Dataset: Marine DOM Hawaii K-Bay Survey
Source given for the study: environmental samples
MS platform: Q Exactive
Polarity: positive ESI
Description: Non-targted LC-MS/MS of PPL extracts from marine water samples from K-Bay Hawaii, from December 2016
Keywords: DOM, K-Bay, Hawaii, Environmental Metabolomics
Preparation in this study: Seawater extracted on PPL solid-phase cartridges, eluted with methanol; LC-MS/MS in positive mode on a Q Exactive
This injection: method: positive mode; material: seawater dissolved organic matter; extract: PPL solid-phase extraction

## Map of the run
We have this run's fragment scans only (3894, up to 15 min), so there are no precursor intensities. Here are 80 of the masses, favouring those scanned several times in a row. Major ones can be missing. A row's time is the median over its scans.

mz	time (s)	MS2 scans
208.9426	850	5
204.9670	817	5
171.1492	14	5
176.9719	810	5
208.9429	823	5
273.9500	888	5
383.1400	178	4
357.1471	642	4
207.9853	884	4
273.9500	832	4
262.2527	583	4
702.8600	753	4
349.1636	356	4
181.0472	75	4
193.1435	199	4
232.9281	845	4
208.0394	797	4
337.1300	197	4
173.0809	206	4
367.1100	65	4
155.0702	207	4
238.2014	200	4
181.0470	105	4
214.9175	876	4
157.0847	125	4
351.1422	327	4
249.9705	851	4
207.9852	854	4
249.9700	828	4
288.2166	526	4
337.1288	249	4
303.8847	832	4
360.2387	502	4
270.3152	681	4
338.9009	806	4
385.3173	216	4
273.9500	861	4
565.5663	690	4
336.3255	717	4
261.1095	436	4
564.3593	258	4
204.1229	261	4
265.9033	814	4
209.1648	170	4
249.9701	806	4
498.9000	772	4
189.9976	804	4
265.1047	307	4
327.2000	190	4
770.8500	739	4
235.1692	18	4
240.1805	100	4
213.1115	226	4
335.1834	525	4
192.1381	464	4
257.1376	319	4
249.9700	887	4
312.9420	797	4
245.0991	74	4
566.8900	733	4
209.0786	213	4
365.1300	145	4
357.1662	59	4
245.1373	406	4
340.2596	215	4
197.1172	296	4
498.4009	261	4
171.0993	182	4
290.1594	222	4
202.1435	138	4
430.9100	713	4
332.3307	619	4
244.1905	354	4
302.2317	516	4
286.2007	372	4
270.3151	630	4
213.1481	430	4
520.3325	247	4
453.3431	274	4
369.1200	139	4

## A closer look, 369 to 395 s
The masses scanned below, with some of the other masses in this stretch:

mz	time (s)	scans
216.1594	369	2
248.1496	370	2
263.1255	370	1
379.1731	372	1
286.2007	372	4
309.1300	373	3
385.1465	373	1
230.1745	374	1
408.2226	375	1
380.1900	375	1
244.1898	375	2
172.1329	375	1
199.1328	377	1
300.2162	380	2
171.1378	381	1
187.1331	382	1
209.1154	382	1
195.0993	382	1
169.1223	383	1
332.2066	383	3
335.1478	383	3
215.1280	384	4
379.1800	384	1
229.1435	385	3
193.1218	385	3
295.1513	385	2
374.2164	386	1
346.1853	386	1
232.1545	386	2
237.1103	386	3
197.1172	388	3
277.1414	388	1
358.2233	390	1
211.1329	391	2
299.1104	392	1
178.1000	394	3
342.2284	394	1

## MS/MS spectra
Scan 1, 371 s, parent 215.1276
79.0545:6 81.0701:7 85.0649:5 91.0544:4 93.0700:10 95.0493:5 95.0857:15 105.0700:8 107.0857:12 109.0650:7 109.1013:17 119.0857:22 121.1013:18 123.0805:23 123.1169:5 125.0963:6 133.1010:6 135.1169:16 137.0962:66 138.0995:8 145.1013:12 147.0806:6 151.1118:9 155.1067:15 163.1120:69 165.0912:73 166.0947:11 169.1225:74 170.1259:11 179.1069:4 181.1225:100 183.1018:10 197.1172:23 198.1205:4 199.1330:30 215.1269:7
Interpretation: C11H19O4+; most likely C11H18O4 as [M+H]+. No structure assigned.
Assigned peaks:
79.0545: C6H7+
81.0701: C6H9+
85.0649: C5H9O+
91.0544: C7H7+
93.0700: C7H9+
95.0493: C6H7O+
95.0857: C7H11+
105.0700: C8H9+
107.0857: C8H11+
109.0650: C7H9O+
109.1013: C8H13+
119.0857: C9H11+
121.1013: C9H13+ loss of C2H6O4
123.0805: C8H11O+ loss of C3H8O3
123.1169: C9H15+ loss of C2H4O4
125.0963: C8H13O+ loss of C3H6O3
133.1010: C10H13+
135.1169: C10H15+ loss of CH4O4
137.0962: C9H13O+ loss of C2H6O3
147.0806: C10H11O+
151.1118: C10H15O+ loss of CH2O2 + H2O
155.1067: C9H15O2+ loss of C2H4O2
165.0912: C10H13O2+
169.1225: C10H17O2+ loss of CH2O2
179.1069: C11H15O2+ loss of 2 H2O
183.1018: C10H15O3+ loss of CH4O
197.1172: C11H17O3+ loss of H2O
215.1269: precursor

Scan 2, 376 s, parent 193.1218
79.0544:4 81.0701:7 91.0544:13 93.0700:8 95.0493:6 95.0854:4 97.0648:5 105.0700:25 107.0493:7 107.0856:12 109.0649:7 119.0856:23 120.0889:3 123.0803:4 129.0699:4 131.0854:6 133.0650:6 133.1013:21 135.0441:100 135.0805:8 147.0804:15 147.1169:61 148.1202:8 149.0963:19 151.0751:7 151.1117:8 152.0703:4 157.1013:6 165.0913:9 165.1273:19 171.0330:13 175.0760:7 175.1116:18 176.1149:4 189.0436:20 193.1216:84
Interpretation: Tentatively Jasmonic acid, CCC=CCC1C(=O)CCC1CC(=O)O or a related isomer (C12H18O3, [M+H-H2O]+).
Possible structures for C12H18O3 [M+H-H2O]+ (probability):
Jasmonic acid, CCC=CCC1C(=O)CCC1CC(=O)O, p=0.13
other, p=0.87
Assigned peaks:
81.0701: C6H9+
91.0544: C7H7+
93.0700: C7H9+
95.0493: C6H7O+ loss of C6H10O
97.0648: C6H9O+ loss of C6H8O
105.0700: C8H9+ loss of C4H8O2
107.0493: C7H7O+ loss of C5H10O
107.0856: C8H11+ loss of C4H6O2
109.0649: C7H9O+ loss of C5H8O
119.0856: C9H11+ loss of C3H6O2
123.0803: C8H11O+ loss of C4H6O
131.0854: C10H11+ loss of C2H6O2
133.0650: C9H9O+ loss of C3H8O
133.1013: C10H13+ loss of C2H4O2
135.0441: C8H7O2+ loss of C4H10
135.0805: C9H11O+ loss of C3H6O
147.0804: C10H11O+ loss of C2H6O
147.1169: C11H15+ loss of CH2O2
149.0963: C10H13O+ loss of C2H4O
151.0751: C9H11O2+ loss of C3H6
151.1117: C10H15O+ loss of C2H2O
157.1013: C12H13+ loss of 2 H2O
165.0913: C10H13O2+ loss of C2H4
165.1273: C11H17O+ loss of CO
175.1116: C12H15O+ loss of H2O
193.1216: precursor

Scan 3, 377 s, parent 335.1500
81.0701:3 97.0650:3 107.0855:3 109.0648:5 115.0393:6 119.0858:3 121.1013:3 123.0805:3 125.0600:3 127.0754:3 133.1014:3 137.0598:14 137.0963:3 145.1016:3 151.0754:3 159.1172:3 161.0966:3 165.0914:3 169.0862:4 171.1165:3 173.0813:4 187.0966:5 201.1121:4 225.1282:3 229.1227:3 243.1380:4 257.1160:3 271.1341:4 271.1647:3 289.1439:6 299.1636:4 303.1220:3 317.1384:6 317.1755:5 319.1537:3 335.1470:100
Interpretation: The ion is C18H23O6+.
Assigned peaks:
81.0701: C6H9+
97.0650: C6H9O+
107.0855: C8H11+
109.0648: C7H9O+
115.0393: C5H7O3+
119.0858: C9H11+
121.1013: C9H13+
123.0805: C8H11O+
125.0600: C7H9O2+
127.0754: C7H11O2+
133.1014: C10H13+
137.0598: C8H9O2+
137.0963: C9H13O+
145.1016: C11H13+
151.0754: C9H11O2+
159.1172: C12H15+
161.0966: C11H13O+
165.0914: C10H13O2+
169.0862: C9H13O3+
171.1165: C13H15+
173.0813: C8H13O4+
187.0966: C9H15O4+
201.1121: C10H17O4+
225.1282: C16H17O+
229.1227: C15H17O2+
243.1380: C16H19O2+ loss of C2H4O4
257.1160: C16H17O3+ loss of C2H6O3
271.1341: C17H19O3+ loss of CH2O2 + H2O
289.1439: C17H21O4+ loss of CH2O2
303.1220: C17H19O5+ loss of CH4O
317.1384: C18H21O5+ loss of H2O
335.1470: precursor

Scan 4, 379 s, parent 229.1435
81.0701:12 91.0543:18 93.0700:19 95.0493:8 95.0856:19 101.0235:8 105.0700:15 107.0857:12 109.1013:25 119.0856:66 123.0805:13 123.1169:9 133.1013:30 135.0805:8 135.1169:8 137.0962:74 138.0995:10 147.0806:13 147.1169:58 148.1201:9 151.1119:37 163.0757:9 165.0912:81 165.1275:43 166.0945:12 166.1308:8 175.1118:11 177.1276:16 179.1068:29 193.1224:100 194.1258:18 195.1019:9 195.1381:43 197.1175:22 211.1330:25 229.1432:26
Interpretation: The ion is C12H21O4+.
Assigned peaks:
81.0701: C6H9+
91.0543: C7H7+
93.0700: C7H9+
95.0493: C6H7O+
95.0856: C7H11+
101.0235: C4H5O3+
105.0700: C8H9+
107.0857: C8H11+
109.1013: C8H13+
119.0856: C9H11+
123.0805: C8H11O+
123.1169: C9H15+
133.1013: C10H13+
135.0805: C9H11O+
135.1169: C10H15+ loss of C2H6O4
137.0962: C9H13O+ loss of C3H8O3
147.0806: C10H11O+
147.1169: C11H15+
151.1119: C10H15O+ loss of C2H6O3
163.0757: C10H11O2+
165.0912: C10H13O2+
165.1275: C11H17O+ loss of CH2O2 + H2O
175.1118: C12H15O+ loss of 3 H2O
179.1068: C11H15O2+
193.1224: C12H17O2+ loss of 2 H2O
195.1019: C11H15O3+
197.1175: C11H17O3+ loss of CH4O
211.1330: C12H19O3+ loss of H2O
229.1432: precursor

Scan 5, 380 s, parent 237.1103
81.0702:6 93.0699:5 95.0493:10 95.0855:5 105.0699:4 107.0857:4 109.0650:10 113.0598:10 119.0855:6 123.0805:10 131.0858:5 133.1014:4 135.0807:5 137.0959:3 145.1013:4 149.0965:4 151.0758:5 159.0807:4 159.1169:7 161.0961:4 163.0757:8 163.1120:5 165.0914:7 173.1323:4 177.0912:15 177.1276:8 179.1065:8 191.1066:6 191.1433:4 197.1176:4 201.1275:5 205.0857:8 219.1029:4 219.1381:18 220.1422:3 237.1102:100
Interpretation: Tentative composition C11H18NaO4+.
Assigned peaks:
81.0702: C6H9+
93.0699: C7H9+
95.0493: C6H7O+
95.0855: C7H11+
105.0699: C8H9+
107.0857: C8H11+
109.0650: C7H9O+
113.0598: C6H9O2+
119.0855: C9H11+
123.0805: C8H11O+
131.0858: C10H11+
133.1014: C10H13+
135.0807: C9H11O+
137.0959: C9H13O+
145.1013: C11H13+
149.0965: C10H13O+
151.0758: C9H11O2+
159.0807: C11H11O+
161.0961: C11H13O+
163.0757: C10H11O2+
163.1120: C11H15O+
165.0914: C10H13O2+
177.0912: C11H13O2+
179.1065: C11H15O2+
197.1176: C11H17O3+ loss of HNaO
237.1102: precursor

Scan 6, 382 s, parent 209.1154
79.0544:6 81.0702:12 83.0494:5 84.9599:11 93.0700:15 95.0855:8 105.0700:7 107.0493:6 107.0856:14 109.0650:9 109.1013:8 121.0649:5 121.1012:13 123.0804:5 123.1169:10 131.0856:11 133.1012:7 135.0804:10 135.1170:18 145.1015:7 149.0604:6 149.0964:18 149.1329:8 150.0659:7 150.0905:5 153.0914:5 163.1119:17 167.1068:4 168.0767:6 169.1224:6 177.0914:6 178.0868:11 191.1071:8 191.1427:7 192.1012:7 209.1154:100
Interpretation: C10H18NaO3+; most likely C10H18O3 as [M+Na]+. No structure assigned. This ion alone may not settle the call.
Assigned peaks:
79.0544: C6H7+
81.0702: C6H9+
83.0494: C5H7O+
93.0700: C7H9+
95.0855: C7H11+
105.0700: C8H9+
107.0493: C7H7O+
107.0856: C8H11+
109.0650: C7H9O+
109.1013: C8H13+
121.0649: C8H9O+
121.1012: C9H13+
123.0804: C8H11O+
123.1169: C9H15+ loss of CH3NaO3
131.0856: C10H11+
133.1012: C10H13+
135.0804: C9H11O+
135.1170: C10H15+
149.0964: C10H13O+
153.0914: C9H13O2+
167.1068: C10H15O2+
169.1224: C10H17O2+ loss of HNaO
209.1154: precursor

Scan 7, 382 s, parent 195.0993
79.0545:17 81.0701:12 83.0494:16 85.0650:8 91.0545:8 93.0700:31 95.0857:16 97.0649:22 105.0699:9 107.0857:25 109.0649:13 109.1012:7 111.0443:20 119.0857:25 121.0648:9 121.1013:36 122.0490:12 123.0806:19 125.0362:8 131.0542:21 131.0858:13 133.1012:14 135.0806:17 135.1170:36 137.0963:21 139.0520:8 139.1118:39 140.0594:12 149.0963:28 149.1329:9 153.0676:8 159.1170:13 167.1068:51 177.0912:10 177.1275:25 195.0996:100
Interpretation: Tentative composition C9H16NaO3+. The call may need more than this one scan.
Assigned peaks:
79.0545: C6H7+
81.0701: C6H9+
83.0494: C5H7O+
85.0650: C5H9O+
91.0545: C7H7+
93.0700: C7H9+
95.0857: C7H11+
97.0649: C6H9O+ loss of C3H7NaO2
105.0699: C8H9+
107.0857: C8H11+
109.0649: C7H9O+
109.1012: C8H13+ loss of CH3NaO3
111.0443: C6H7O2+
119.0857: C9H11+
121.0648: C8H9O+
121.1013: C9H13+
123.0806: C8H11O+
135.0806: C9H11O+
137.0963: C9H13O+
195.0996: precursor

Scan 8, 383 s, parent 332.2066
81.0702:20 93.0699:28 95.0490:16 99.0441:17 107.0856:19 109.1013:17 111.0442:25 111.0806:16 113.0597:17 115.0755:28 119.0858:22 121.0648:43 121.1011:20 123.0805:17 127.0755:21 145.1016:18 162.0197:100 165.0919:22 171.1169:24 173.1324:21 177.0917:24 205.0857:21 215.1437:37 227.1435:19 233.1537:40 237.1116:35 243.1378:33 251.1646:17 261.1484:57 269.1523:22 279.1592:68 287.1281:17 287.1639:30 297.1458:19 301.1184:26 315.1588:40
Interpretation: Tentative composition C16H30NO6+. The call may need more than this one scan.
Assigned peaks:
81.0702: C6H9+
93.0699: C7H9+
95.0490: C6H7O+
99.0441: C5H7O2+
107.0856: C8H11+
109.1013: C8H13+
111.0442: C6H7O2+
111.0806: C7H11O+
113.0597: C6H9O2+
115.0755: C6H11O2+
119.0858: C9H11+
121.0648: C8H9O+
121.1011: C9H13+
123.0805: C8H11O+
127.0755: C7H11O2+
145.1016: C11H13+
165.0919: C10H13O2+
171.1169: C13H15+
173.1324: C13H17+
177.0917: C11H13O2+
215.1437: C15H19O+
233.1537: C15H21O2+
237.1116: C13H17O4+
243.1378: C16H19O2+
251.1646: C15H23O3+
261.1484: C16H21O3+
279.1592: C16H23O4+ loss of 2 H2O + NH3

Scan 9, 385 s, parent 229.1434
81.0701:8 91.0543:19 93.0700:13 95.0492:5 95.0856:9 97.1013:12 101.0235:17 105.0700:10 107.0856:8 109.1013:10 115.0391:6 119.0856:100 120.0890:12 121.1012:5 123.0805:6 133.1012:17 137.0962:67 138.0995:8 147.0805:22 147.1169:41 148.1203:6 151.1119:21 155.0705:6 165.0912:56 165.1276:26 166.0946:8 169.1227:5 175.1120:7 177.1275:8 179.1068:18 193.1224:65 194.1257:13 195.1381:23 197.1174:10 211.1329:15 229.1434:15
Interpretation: The ion is C12H21O4+.
Assigned peaks:
81.0701: C6H9+
91.0543: C7H7+
93.0700: C7H9+
95.0492: C6H7O+
95.0856: C7H11+
97.1013: C7H13+
101.0235: C4H5O3+
105.0700: C8H9+
107.0856: C8H11+
109.1013: C8H13+
115.0391: C5H7O3+
119.0856: C9H11+
121.1012: C9H13+
123.0805: C8H11O+
133.1012: C10H13+
137.0962: C9H13O+ loss of C3H8O3
147.0805: C10H11O+
147.1169: C11H15+
151.1119: C10H15O+ loss of C2H6O3
155.0705: C8H11O3+ loss of C4H10O
165.0912: C10H13O2+
165.1276: C11H17O+ loss of CH2O2 + H2O
169.1227: C10H17O2+ loss of C2H4O2
175.1120: C12H15O+ loss of 3 H2O
179.1068: C11H15O2+
193.1224: C12H17O2+ loss of 2 H2O
197.1174: C11H17O3+ loss of CH4O
211.1329: C12H19O3+ loss of H2O
229.1434: precursor

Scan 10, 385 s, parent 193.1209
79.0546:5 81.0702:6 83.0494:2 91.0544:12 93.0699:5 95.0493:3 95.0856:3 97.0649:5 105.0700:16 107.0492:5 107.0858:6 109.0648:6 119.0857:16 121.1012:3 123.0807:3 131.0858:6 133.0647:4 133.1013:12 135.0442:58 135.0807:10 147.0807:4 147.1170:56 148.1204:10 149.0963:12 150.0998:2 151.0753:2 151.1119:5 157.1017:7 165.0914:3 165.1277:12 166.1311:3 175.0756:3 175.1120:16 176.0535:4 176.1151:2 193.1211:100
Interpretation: Tentatively Jasmonic acid, CCC=CCC1C(=O)CCC1CC(=O)O or a related isomer (C12H18O3, [M+H-H2O]+).
Possible structures for C12H18O3 [M+H-H2O]+ (probability):
Jasmonic acid, CCC=CCC1C(=O)CCC1CC(=O)O, p=0.26
other, p=0.74
Assigned peaks:
79.0546: C6H7+
81.0702: C6H9+
91.0544: C7H7+
93.0699: C7H9+
95.0493: C6H7O+ loss of C6H10O
95.0856: C7H11+ loss of C5H6O2
97.0649: C6H9O+ loss of C6H8O
105.0700: C8H9+ loss of C4H8O2
107.0492: C7H7O+ loss of C5H10O
107.0858: C8H11+ loss of C4H6O2
109.0648: C7H9O+ loss of C5H8O
119.0857: C9H11+ loss of C3H6O2
121.1012: C9H13+ loss of C3H4O2
123.0807: C8H11O+ loss of C4H6O
131.0858: C10H11+ loss of C2H6O2
133.0647: C9H9O+ loss of C3H8O
133.1013: C10H13+ loss of C2H4O2
135.0442: C8H7O2+ loss of C4H10
135.0807: C9H11O+ loss of C3H6O
147.0807: C10H11O+ loss of C2H6O
147.1170: C11H15+ loss of CH2O2
149.0963: C10H13O+ loss of C2H4O
151.0753: C9H11O2+ loss of C3H6
151.1119: C10H15O+ loss of C2H2O
157.1017: C12H13+ loss of 2 H2O
165.0914: C10H13O2+ loss of C2H4
165.1277: C11H17O+ loss of CO
175.1120: C12H15O+ loss of H2O
193.1211: precursor

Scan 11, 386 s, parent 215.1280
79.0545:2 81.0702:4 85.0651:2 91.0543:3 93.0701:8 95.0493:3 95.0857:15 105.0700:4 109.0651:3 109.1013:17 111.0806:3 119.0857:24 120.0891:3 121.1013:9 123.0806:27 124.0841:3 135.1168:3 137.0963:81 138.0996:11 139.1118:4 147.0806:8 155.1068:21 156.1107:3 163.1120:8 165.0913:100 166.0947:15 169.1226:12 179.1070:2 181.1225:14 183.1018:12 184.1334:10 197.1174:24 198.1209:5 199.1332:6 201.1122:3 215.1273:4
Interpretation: The ion is C11H19O4+.
Assigned peaks:
81.0702: C6H9+
93.0701: C7H9+
95.0857: C7H11+
109.1013: C8H13+
119.0857: C9H11+
121.1013: C9H13+ loss of C2H6O4
123.0806: C8H11O+ loss of C3H8O3
137.0963: C9H13O+ loss of C2H6O3
139.1118: C9H15O+ loss of C2H4O3
147.0806: C10H11O+
155.1068: C9H15O2+ loss of C2H4O2
165.0913: C10H13O2+
169.1226: C10H17O2+ loss of CH2O2
183.1018: C10H15O3+ loss of CH4O
197.1174: C11H17O3+ loss of H2O
215.1273: precursor

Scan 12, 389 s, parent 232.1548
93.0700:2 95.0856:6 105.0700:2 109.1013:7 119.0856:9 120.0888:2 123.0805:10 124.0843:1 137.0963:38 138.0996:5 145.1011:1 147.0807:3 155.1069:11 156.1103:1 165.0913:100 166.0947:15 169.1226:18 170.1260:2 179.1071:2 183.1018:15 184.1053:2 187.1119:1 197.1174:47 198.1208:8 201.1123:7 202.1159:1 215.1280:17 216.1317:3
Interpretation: C11H22NO4+; most likely C11H18O4 as [M+NH4]+. No structure assigned.
Assigned peaks:
95.0856: C7H11+
109.1013: C8H13+
119.0856: C9H11+
123.0805: C8H11O+
137.0963: C9H13O+
155.1069: C9H15O2+ loss of C2H7NO2
165.0913: C10H13O2+
169.1226: C10H17O2+ loss of CH5NO2
183.1018: C10H15O3+
197.1174: C11H17O3+ loss of H2O + NH3
201.1123: C10H17O4+ loss of CH5N
215.1280: C11H19O4+ loss of NH3

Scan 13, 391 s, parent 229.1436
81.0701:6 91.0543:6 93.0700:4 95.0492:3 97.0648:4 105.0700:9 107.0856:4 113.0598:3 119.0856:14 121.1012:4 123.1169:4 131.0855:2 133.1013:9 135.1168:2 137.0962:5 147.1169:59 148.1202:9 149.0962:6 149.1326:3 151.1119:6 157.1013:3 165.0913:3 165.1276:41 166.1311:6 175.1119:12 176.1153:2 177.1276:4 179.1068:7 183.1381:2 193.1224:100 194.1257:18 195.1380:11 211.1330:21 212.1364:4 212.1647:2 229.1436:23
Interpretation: The ion is C12H21O4+.
Assigned peaks:
81.0701: C6H9+
91.0543: C7H7+
93.0700: C7H9+
105.0700: C8H9+
119.0856: C9H11+
121.1012: C9H13+
123.1169: C9H15+
133.1013: C10H13+
137.0962: C9H13O+ loss of C3H8O3
147.1169: C11H15+
149.0962: C10H13O+
151.1119: C10H15O+ loss of C2H6O3
165.1276: C11H17O+ loss of CH2O2 + H2O
175.1119: C12H15O+ loss of 3 H2O
179.1068: C11H15O2+
193.1224: C12H17O2+ loss of 2 H2O
211.1330: C12H19O3+ loss of H2O
229.1436: precursor

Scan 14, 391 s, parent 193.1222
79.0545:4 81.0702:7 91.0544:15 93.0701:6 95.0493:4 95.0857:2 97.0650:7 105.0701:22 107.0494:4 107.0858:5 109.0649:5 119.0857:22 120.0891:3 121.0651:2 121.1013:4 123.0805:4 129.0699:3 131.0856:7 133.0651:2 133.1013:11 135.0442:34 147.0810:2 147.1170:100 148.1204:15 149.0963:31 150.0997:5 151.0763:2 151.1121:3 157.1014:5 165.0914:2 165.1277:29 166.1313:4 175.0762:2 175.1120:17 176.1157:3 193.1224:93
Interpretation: The ion is C12H17O2+. Possibly formed in the source.
Assigned peaks:
79.0545: C6H7+
81.0702: C6H9+
91.0544: C7H7+
93.0701: C7H9+
97.0650: C6H9O+ loss of C6H8O
105.0701: C8H9+ loss of C4H8O2
107.0858: C8H11+ loss of C4H6O2
109.0649: C7H9O+ loss of C5H8O
119.0857: C9H11+ loss of C3H6O2
123.0805: C8H11O+ loss of C4H6O
131.0856: C10H11+ loss of C2H6O2
133.1013: C10H13+ loss of C2H4O2
135.0442: C8H7O2+ loss of C4H10
147.1170: C11H15+ loss of CH2O2
149.0963: C10H13O+ loss of C2H4O
157.1014: C12H13+ loss of 2 H2O
165.1277: C11H17O+ loss of CO
175.1120: C12H15O+ loss of H2O
193.1224: precursor

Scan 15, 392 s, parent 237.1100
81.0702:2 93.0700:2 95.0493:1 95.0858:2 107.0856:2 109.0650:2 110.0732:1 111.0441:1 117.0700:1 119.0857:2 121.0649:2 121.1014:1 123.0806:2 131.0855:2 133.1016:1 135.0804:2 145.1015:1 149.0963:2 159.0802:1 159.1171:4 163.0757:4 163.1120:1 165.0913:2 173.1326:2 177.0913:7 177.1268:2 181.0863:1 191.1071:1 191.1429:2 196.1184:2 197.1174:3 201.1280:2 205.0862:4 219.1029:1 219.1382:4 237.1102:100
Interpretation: C11H18NaO4+; most likely C11H18O4 as [M+Na]+. No structure assigned. This ion alone may not settle the call.
Assigned peaks:
81.0702: C6H9+
93.0700: C7H9+
95.0493: C6H7O+
95.0858: C7H11+
107.0856: C8H11+
109.0650: C7H9O+
111.0441: C6H7O2+
117.0700: C9H9+
119.0857: C9H11+
121.0649: C8H9O+
121.1014: C9H13+
123.0806: C8H11O+
131.0855: C10H11+
133.1016: C10H13+
135.0804: C9H11O+
145.1015: C11H13+
149.0963: C10H13O+
159.0802: C11H11O+
163.0757: C10H11O2+
163.1120: C11H15O+
165.0913: C10H13O2+
177.0913: C11H13O2+
181.0863: C10H13O3+
197.1174: C11H17O3+ loss of HNaO
237.1102: precursor

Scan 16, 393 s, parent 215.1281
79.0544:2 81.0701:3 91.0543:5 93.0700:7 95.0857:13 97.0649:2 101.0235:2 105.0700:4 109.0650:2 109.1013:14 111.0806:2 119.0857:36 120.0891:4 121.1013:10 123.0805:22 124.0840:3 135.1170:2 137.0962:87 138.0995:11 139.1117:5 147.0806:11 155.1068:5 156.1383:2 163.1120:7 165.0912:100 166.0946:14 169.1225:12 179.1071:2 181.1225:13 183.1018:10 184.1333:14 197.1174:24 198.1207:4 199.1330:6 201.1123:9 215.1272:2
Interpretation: The ion is C11H19O4+.
Assigned peaks:
91.0543: C7H7+
93.0700: C7H9+
95.0857: C7H11+
109.1013: C8H13+
119.0857: C9H11+
121.1013: C9H13+ loss of C2H6O4
123.0805: C8H11O+ loss of C3H8O3
137.0962: C9H13O+ loss of C2H6O3
139.1117: C9H15O+ loss of C2H4O3
147.0806: C10H11O+
155.1068: C9H15O2+ loss of C2H4O2
165.0912: C10H13O2+
169.1225: C10H17O2+ loss of CH2O2
183.1018: C10H15O3+ loss of CH4O
197.1174: C11H17O3+ loss of H2O
201.1123: C10H17O4+ loss of CH2
215.1272: precursor

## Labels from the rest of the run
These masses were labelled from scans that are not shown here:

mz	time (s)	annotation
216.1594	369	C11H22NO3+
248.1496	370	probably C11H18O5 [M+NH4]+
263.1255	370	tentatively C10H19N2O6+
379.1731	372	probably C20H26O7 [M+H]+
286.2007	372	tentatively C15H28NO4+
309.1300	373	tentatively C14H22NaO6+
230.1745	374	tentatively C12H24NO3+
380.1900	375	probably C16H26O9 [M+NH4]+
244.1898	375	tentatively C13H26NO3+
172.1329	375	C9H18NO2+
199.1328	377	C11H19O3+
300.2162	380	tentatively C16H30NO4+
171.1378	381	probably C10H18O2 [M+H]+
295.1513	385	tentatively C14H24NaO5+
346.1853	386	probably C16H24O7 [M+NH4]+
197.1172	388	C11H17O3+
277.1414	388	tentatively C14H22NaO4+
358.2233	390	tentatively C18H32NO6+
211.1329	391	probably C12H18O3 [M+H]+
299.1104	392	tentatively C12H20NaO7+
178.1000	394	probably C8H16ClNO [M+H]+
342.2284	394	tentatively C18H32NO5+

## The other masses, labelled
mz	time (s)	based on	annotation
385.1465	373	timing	probably [M+Na]+ of the molecule that gives 380.1900 (C16H26O9)
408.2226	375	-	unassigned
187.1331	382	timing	probably [M+H]+ of the molecule that gives 209.1154 (C10H18O3)
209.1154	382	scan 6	probably C10H18O3 [M+Na]+
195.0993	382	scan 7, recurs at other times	tentatively C9H16NaO3+ (perhaps background, or a peak's tail)
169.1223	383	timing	probably [M+H-H2O]+ of the molecule that gives 209.1154 (C10H18O3)
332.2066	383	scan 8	tentatively C16H30NO6+
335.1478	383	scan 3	C18H23O6+
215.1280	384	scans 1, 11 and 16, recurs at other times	probably C11H18O4 [M+H]+ (perhaps background, or a peak's tail)
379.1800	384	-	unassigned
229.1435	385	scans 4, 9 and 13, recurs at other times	C12H21O4+ (perhaps background, or a peak's tail)
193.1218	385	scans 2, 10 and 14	tentatively Jasmonic acid or an isomer, C12H18O3 [M+H-H2O]+
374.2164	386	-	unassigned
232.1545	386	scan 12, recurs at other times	probably C11H18O4 [M+NH4]+ (perhaps background, or a peak's tail)
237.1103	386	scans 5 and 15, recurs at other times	probably C11H18O4 [M+Na]+ (perhaps background, or a peak's tail)

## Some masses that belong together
- At 375 s, 2 masses probably come from one molecule, C16H26O9: 380.1900 [M+NH4]+ and 385.1465 [M+Na]+.
- At 382 s, 3 masses probably come from one molecule, C10H18O3: 209.1154 [M+Na]+, 187.1331 [M+H]+ and 169.1223 [M+H-H2O]+.